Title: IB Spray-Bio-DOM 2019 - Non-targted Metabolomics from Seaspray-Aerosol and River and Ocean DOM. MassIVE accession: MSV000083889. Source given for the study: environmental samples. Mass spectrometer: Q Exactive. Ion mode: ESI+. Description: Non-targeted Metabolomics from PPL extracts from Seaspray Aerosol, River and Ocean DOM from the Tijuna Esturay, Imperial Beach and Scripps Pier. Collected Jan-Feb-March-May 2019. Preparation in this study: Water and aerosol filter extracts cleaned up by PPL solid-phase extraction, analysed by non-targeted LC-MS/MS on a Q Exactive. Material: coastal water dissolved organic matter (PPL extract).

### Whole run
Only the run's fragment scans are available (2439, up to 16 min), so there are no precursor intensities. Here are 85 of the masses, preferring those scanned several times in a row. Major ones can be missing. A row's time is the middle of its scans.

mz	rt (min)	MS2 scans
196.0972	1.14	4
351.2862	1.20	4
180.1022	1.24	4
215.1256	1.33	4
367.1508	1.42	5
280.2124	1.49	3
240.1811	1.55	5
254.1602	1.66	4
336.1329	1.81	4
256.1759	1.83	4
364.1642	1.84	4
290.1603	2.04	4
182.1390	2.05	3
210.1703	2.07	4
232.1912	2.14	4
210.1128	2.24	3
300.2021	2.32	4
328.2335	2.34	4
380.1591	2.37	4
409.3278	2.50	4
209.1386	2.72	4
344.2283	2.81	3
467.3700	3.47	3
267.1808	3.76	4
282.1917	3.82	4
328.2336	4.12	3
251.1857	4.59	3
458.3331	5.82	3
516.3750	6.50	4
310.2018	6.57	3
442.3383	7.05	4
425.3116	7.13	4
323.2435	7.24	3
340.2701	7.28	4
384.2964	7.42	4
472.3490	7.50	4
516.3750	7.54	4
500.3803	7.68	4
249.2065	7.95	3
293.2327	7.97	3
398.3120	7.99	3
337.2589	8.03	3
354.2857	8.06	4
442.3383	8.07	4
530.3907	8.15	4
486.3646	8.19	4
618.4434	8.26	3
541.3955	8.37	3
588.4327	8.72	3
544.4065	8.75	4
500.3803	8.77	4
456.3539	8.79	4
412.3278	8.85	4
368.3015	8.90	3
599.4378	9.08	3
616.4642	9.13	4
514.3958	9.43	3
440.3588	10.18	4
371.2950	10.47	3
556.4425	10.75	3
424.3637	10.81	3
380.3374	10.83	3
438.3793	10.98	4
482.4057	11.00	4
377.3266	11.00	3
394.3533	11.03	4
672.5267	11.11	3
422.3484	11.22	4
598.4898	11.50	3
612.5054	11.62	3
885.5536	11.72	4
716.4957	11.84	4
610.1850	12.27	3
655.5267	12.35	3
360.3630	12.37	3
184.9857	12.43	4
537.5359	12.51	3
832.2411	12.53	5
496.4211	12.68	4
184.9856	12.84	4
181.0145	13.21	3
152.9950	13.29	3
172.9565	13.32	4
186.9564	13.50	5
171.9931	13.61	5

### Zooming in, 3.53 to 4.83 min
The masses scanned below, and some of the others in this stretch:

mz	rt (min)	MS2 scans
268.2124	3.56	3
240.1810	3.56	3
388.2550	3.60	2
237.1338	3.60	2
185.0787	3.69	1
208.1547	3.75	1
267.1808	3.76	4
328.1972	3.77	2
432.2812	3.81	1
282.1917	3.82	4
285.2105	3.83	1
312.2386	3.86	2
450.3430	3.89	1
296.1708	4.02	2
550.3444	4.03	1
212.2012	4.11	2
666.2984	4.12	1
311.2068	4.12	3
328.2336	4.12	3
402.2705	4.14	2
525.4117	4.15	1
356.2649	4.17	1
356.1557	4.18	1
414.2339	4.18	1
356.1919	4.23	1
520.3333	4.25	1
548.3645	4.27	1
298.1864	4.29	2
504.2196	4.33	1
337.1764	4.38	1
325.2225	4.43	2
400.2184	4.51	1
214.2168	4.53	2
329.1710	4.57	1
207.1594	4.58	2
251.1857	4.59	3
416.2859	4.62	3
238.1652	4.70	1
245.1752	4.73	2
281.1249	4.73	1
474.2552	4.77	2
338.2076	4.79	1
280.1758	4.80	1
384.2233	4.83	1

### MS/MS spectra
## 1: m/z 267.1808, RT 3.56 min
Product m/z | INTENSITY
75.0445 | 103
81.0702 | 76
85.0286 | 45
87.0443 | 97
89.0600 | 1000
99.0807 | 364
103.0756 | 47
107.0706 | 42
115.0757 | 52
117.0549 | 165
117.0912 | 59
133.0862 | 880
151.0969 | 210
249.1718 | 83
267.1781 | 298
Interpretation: Likely formula C12H26O6 ([M+H]+, ion C12H27O6+). (p = 0.97).
Fragment ions: m/z 267.1781 C12H27O6+ precursor; m/z 151.0969 C6H15O4+; m/z 133.0862 C6H13O3+; m/z 117.0912 C6H13O2+; m/z 117.0549 C5H9O3+; m/z 115.0757 C6H11O2+; m/z 107.0706 C4H11O3+; m/z 103.0756 C5H11O2+; m/z 99.0807 C6H11O+; m/z 89.0600 C4H9O2+; m/z 87.0443 C4H7O2+; m/z 85.0286 C4H5O2+; m/z 81.0702 C6H9+; m/z 75.0445 C3H7O2+

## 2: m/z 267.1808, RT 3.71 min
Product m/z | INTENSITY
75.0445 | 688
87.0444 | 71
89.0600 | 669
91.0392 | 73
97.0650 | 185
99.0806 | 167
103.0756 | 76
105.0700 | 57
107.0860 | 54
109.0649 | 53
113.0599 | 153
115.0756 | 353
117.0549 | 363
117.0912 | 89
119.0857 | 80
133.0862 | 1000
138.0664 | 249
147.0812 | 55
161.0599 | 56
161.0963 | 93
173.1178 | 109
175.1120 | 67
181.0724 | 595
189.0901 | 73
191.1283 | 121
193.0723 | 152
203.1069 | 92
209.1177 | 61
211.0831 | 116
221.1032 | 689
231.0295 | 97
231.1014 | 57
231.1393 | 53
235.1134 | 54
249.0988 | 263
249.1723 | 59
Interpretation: Likely formula C12H26O6 ([M+H]+, ion C12H27O6+). (p = 0.90).
Fragment ions: m/z 191.1283 C9H19O4+ (C3H8O2 lost); m/z 173.1178 C9H17O3+; m/z 133.0862 C6H13O3+; m/z 119.0857 C9H11+; m/z 117.0912 C6H13O2+; m/z 117.0549 C5H9O3+; m/z 115.0756 C6H11O2+; m/z 113.0599 C6H9O2+; m/z 109.0649 C7H9O+; m/z 107.0860 C8H11+; m/z 105.0700 C8H9+; m/z 103.0756 C5H11O2+; m/z 99.0806 C6H11O+; m/z 97.0650 C6H9O+; m/z 91.0392 C3H7O3+; m/z 89.0600 C4H9O2+; m/z 87.0444 C4H7O2+; m/z 75.0445 C3H7O2+

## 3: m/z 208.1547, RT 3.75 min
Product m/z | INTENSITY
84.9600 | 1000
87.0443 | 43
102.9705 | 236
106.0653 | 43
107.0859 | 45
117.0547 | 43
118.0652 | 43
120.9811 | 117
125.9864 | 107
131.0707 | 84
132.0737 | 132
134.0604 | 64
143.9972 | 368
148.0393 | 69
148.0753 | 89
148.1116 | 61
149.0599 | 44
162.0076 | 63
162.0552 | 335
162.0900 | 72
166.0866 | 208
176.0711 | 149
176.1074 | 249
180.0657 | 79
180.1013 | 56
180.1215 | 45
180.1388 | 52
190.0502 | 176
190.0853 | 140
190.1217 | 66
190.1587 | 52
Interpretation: Best ion formula, uncertain: C9H22NO4+. This spectrum alone may not be enough to confirm it. Some main peaks are unassigned, so the spectrum may be mixed.

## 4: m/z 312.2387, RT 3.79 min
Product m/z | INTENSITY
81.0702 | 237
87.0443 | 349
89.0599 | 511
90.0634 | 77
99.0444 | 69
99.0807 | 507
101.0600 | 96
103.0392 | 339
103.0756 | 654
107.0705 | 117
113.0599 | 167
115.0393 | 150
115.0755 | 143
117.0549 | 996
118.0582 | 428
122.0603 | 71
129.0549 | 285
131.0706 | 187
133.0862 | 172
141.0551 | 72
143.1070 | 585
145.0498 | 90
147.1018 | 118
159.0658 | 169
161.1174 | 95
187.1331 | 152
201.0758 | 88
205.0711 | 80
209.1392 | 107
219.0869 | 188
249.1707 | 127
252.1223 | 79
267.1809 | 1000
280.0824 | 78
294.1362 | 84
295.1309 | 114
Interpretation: Likely formula C14H30O6 ([M+NH4]+, ion C14H34NO6+). (p = 0.71).
Fragment ions: m/z 267.1809 C12H27O6+ (C2H7N lost); m/z 249.1707 C12H25O5+; m/z 209.1392 C9H21O5+; m/z 161.1174 C8H17O3+; m/z 159.0658 C7H11O4+; m/z 147.1018 C7H15O3+; m/z 145.0498 C6H9O4+; m/z 143.1070 C8H15O2+; m/z 141.0551 C7H9O3+; m/z 133.0862 C6H13O3+; m/z 131.0706 C6H11O3+; m/z 129.0549 C6H9O3+; m/z 117.0549 C5H9O3+; m/z 115.0755 C6H11O2+; m/z 115.0393 C5H7O3+; m/z 113.0599 C6H9O2+; m/z 107.0705 C4H11O3+; m/z 103.0756 C5H11O2+; m/z 103.0392 C4H7O3+; m/z 101.0600 C5H9O2+; m/z 99.0807 C6H11O+; m/z 99.0444 C5H7O2+; m/z 89.0599 C4H9O2+; m/z 87.0443 C4H7O2+; m/z 81.0702 C6H9+

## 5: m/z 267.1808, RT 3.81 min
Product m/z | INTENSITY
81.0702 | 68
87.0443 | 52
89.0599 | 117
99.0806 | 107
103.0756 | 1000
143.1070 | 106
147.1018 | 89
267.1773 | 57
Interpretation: Composition C12H27O6+; not identified further. (p = 0.98).
Fragment ions: m/z 147.1018 C7H15O3+; m/z 143.1070 C8H15O2+; m/z 103.0756 C5H11O2+; m/z 99.0806 C6H11O+; m/z 89.0599 C4H9O2+; m/z 87.0443 C4H7O2+; m/z 81.0702 C6H9+

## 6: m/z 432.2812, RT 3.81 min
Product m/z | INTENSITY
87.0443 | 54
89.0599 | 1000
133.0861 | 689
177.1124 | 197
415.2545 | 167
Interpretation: Likely Nonaethylene glycol, OCCOCCOCCOCCOCCOCCOCCOCCOCCO (C18H38O10, [M+NH4]+). (p = 0.72). Class: Organooxygen compounds.
Ranked candidates for C18H38O10 [M+NH4]+: Nonaethylene glycol, OCCOCCOCCOCCOCCOCCOCCOCCOCCO 0.72; something else 0.28
Fragment ions: m/z 415.2545 C18H39O10+ (NH3 lost); m/z 177.1124 C8H17O4+; m/z 133.0861 C6H13O3+; m/z 89.0599 C4H9O2+; m/z 87.0443 C4H7O2+

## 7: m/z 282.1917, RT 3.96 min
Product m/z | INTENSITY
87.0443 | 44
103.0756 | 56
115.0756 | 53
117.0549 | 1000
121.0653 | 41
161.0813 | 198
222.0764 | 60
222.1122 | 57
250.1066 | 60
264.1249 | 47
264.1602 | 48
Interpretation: Likely formula C12H24O6 ([M+NH4]+, ion C12H28NO6+). (p = 0.95).
Fragment ions: m/z 121.0653 C8H9O+; m/z 117.0549 C5H9O3+; m/z 115.0756 C6H11O2+; m/z 103.0756 C5H11O2+; m/z 87.0443 C4H7O2+

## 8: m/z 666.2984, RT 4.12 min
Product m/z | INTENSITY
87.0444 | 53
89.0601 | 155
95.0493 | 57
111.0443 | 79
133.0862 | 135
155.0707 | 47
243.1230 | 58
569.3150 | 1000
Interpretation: Best ion formula, uncertain: C24H53NNaO16S+. Another ion of the same compound would help confirm this. (p = 0.78).
Fragment ions: m/z 569.3150 C24H50NaO13+ (H3NO3S lost); m/z 243.1230 C12H19O5+; m/z 155.0707 C8H11O3+; m/z 133.0862 C6H13O3+; m/z 111.0443 C6H7O2+; m/z 95.0493 C6H7O+; m/z 89.0601 C4H9O2+; m/z 87.0444 C4H7O2+

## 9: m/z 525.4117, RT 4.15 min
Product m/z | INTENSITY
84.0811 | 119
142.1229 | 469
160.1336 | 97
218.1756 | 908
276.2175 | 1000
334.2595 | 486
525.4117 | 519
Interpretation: Likely formula C26H56N2O8 ([M+H]+, ion C26H57N2O8+). (p = 0.80).
Ranked candidates for C26H56N2O8 [M+H]+: CC(O)COC(C)CN(CCN(CC(C)OCC(C)O)CC(C)OCC(C)O)CC(C)OCC(C)O 0.48; CC(CO)OCC(C)N(CCN(CC(C)OC(C)CO)C(C)COC(C)CO)CC(C)OC(C)CO 0.04; something else 0.48
Fragment ions: m/z 525.4117 C26H57N2O8+ precursor; m/z 334.2595 C17H36NO5+; m/z 276.2175 C14H30NO4+; m/z 218.1756 C11H24NO3+; m/z 160.1336 C8H18NO2+; m/z 142.1229 C8H16NO+; m/z 84.0811 C5H10N+

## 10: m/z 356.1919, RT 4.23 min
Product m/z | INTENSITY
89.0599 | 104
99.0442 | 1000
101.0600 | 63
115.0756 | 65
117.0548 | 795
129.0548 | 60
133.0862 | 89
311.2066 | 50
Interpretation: Likely formula C14H26O9 ([M+NH4]+, ion C14H30NO9+). (p = 0.91).
Ranked candidates for C14H26O9 [M+NH4]+: O=C(O)CCOCCOCCOCCOCCOCCC(=O)O 0.46; something else 0.54
Fragment ions: m/z 133.0862 C6H13O3+; m/z 129.0548 C6H9O3+; m/z 117.0548 C5H9O3+; m/z 115.0756 C6H11O2+; m/z 101.0600 C5H9O2+; m/z 99.0442 C5H7O2+; m/z 89.0599 C4H9O2+

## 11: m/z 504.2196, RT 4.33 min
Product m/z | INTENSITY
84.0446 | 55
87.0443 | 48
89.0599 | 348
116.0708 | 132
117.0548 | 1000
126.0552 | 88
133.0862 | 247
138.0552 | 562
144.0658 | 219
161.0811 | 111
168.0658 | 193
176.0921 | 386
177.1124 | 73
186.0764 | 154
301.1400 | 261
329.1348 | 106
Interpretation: Composition C21H34N3O11+; not identified further. (p = 0.97).
Fragment ions: m/z 329.1348 C14H21N2O7+; m/z 301.1400 C13H21N2O6+; m/z 186.0764 C8H12NO4+; m/z 177.1124 C8H17O4+; m/z 176.0921 C7H14NO4+; m/z 168.0658 C8H10NO3+; m/z 161.0811 C7H13O4+; m/z 144.0658 C6H10NO3+; m/z 138.0552 C7H8NO2+; m/z 133.0862 C6H13O3+; m/z 126.0552 C6H8NO2+; m/z 117.0548 C5H9O3+; m/z 116.0708 C5H10NO2+; m/z 89.0599 C4H9O2+; m/z 87.0443 C4H7O2+; m/z 84.0446 C4H6NO+

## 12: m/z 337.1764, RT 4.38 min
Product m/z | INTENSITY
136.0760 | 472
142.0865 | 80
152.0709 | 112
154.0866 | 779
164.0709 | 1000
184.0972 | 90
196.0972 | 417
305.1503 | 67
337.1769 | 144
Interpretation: Composition C17H25N2O5+; not identified further. (p = 0.96).
Fragment ions: m/z 337.1769 C17H25N2O5+ precursor; m/z 305.1503 C16H21N2O4+ (CH4O lost); m/z 196.0972 C10H14NO3+; m/z 184.0972 C9H14NO3+; m/z 164.0709 C9H10NO2+; m/z 154.0866 C8H12NO2+; m/z 152.0709 C8H10NO2+; m/z 142.0865 C7H12NO2+; m/z 136.0760 C8H10NO+

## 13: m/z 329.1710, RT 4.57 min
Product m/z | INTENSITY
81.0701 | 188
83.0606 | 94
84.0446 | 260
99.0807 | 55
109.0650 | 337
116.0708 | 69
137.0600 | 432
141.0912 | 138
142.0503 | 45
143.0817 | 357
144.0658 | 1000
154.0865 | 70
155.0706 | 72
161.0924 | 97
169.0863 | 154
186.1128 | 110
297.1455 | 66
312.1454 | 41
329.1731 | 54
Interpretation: Likely formula C15H24N2O6 ([M+H]+, ion C15H25N2O6+). (p = 0.82).
Ranked candidates for C15H24N2O6 [M+H]+: COC(=O)CCCCC=CC(=O)NC(CCC(N)=O)C(=O)OC (in silico) 0.13; something else 0.87
Fragment ions: m/z 329.1731 C15H25N2O6+ precursor; m/z 312.1454 C15H22NO6+ (NH3 lost); m/z 297.1455 C14H21N2O5+ (CH4O lost); m/z 186.1128 C9H16NO3+; m/z 169.0863 C9H13O3+; m/z 161.0924 C6H13N2O3+; m/z 155.0706 C8H11O3+; m/z 154.0865 C8H12NO2+; m/z 144.0658 C6H10NO3+; m/z 143.0817 C6H11N2O2+; m/z 142.0503 C6H8NO3+; m/z 141.0912 C8H13O2+; m/z 137.0600 C8H9O2+; m/z 116.0708 C5H10NO2+; m/z 109.0650 C7H9O+; m/z 99.0807 C6H11O+; m/z 84.0446 C4H6NO+; m/z 83.0606 C4H7N2+; m/z 81.0701 C6H9+

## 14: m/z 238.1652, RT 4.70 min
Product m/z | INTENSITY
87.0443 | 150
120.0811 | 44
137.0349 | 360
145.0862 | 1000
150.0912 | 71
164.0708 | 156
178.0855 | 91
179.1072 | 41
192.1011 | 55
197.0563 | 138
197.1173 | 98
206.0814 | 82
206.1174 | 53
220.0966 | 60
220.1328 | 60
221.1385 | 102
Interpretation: Best ion formula, uncertain: C10H24NO5+. (p = 0.60).
Fragment ions: m/z 221.1385 C10H21O5+ (NH3 lost); m/z 150.0912 C9H12NO+; m/z 145.0862 C7H13O3+; m/z 120.0811 C8H10N+; m/z 87.0443 C4H7O2+

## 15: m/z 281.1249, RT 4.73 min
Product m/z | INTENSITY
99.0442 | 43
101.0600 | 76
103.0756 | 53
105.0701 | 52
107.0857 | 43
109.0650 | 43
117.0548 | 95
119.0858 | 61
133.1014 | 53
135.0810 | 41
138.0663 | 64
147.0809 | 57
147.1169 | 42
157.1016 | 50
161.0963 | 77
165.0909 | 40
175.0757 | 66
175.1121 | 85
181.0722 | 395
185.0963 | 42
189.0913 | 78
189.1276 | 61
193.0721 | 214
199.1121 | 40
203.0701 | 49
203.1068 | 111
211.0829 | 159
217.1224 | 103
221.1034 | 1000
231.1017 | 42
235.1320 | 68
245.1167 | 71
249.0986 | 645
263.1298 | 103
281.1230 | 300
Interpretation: Likely formula C12H16N4O4 ([M+H]+, ion C12H17N4O4+). (p = 0.94).
Ranked candidates for C12H16N4O4 [M+H]+: methyl 4-(3,7-dimethyl-2,6-dioxopurin-1-yl)butanoate, COC(=O)CCCn1c(=O)c2c(ncn2C)n(C)c1=O (in silico) 0.22; something else 0.78
Fragment ions: m/z 281.1230 C12H17N4O4+ precursor; m/z 249.0986 C11H13N4O3+ (CH4O lost); m/z 221.1034 C10H13N4O2+ (C2H4O2 lost); m/z 211.0829 C8H11N4O3+ (C4H6O lost); m/z 193.0721 C8H9N4O2+ (C4H8O2 lost); m/z 181.0722 C7H9N4O2+; m/z 165.0909 C10H13O2+; m/z 147.0809 C10H11O+; m/z 138.0663 C6H8N3O+; m/z 135.0810 C9H11O+; m/z 133.1014 C10H13+; m/z 119.0858 C9H11+; m/z 117.0548 C5H9O3+; m/z 109.0650 C7H9O+; m/z 107.0857 C8H11+; m/z 105.0701 C8H9+; m/z 103.0756 C5H11O2+; m/z 101.0600 C5H9O2+; m/z 99.0442 C5H7O2+

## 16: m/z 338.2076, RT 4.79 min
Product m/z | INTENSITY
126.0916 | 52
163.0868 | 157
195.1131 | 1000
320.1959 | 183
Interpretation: Likely formula C17H27N3O4 ([M+H]+, ion C17H28N3O4+). (p = 0.74).
Fragment ions: m/z 195.1131 C10H15N2O2+; m/z 163.0868 C9H11N2O+; m/z 126.0916 C7H12NO+

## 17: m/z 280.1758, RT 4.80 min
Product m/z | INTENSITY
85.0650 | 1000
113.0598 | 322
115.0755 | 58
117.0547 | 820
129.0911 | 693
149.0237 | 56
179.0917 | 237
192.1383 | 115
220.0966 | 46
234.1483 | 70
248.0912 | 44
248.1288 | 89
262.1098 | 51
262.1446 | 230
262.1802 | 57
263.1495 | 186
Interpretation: Likely formula C12H22O6 ([M+NH4]+, ion C12H26NO6+). (p = 0.99).
Fragment ions: m/z 263.1495 C12H23O6+ (NH3 lost); m/z 179.0917 C7H15O5+; m/z 129.0911 C7H13O2+; m/z 117.0547 C5H9O3+; m/z 115.0755 C6H11O2+; m/z 113.0598 C6H9O2+; m/z 85.0650 C5H9O+

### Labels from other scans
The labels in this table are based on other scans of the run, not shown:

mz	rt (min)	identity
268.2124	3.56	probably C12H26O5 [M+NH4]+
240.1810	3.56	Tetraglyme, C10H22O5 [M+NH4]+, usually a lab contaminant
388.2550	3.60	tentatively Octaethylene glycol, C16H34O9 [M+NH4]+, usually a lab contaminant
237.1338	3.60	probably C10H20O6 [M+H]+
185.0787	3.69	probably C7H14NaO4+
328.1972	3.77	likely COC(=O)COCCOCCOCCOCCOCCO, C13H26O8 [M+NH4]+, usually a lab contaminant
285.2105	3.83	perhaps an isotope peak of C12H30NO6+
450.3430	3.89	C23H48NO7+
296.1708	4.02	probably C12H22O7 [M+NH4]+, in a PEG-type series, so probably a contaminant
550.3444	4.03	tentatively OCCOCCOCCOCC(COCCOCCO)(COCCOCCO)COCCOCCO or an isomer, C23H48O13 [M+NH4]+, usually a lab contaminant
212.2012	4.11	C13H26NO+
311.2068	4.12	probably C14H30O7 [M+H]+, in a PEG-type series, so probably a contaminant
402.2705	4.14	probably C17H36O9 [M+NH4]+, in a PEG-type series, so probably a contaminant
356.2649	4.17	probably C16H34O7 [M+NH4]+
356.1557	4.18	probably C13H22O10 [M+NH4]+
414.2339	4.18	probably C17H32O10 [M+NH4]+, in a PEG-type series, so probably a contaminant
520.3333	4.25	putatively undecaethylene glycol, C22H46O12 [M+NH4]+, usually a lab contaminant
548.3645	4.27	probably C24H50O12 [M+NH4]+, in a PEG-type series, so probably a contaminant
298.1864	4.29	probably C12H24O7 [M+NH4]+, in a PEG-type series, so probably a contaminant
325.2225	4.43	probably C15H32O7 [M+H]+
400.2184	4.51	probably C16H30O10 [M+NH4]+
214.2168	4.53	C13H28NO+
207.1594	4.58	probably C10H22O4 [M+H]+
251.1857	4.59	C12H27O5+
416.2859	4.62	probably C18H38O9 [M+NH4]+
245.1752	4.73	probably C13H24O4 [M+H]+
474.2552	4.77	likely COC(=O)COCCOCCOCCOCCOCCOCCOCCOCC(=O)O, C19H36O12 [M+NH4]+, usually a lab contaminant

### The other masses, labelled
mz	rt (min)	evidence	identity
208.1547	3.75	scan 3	tentatively C9H22NO4+ (the spectrum may be mixed)
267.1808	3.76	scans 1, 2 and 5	probably C12H26O6 [M+H]+, in a PEG-type series, so probably a contaminant
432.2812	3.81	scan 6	likely Nonaethylene glycol, C18H38O10 [M+NH4]+, usually a lab contaminant
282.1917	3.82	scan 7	probably C12H24O6 [M+NH4]+
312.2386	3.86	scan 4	probably C14H30O6 [M+NH4]+
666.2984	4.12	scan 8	tentatively C24H53NNaO16S+
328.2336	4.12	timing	probably [M+NH4]+ of the molecule that gives 311.2068 (C14H30O7), in a PEG-type series, so probably a contaminant
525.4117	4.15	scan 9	probably C26H56N2O8 [M+H]+
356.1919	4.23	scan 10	probably C14H26O9 [M+NH4]+
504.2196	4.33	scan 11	C21H34N3O11+
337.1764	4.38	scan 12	C17H25N2O5+
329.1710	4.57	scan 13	probably C15H24N2O6 [M+H]+
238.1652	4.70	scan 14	tentatively C10H24NO5+
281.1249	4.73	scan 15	probably C12H16N4O4 [M+H]+
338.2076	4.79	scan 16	probably C17H27N3O4 [M+H]+
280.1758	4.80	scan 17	probably C12H22O6 [M+NH4]+
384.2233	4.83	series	probably a PEG-type polymer or detergent, in a series with steps of C2H4O

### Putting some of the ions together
- At 4.12 min, 2 masses probably come from one molecule, C14H30O7, in a PEG-type series, so probably a contaminant: 311.2068 [M+H]+ and 328.2336 [M+NH4]+.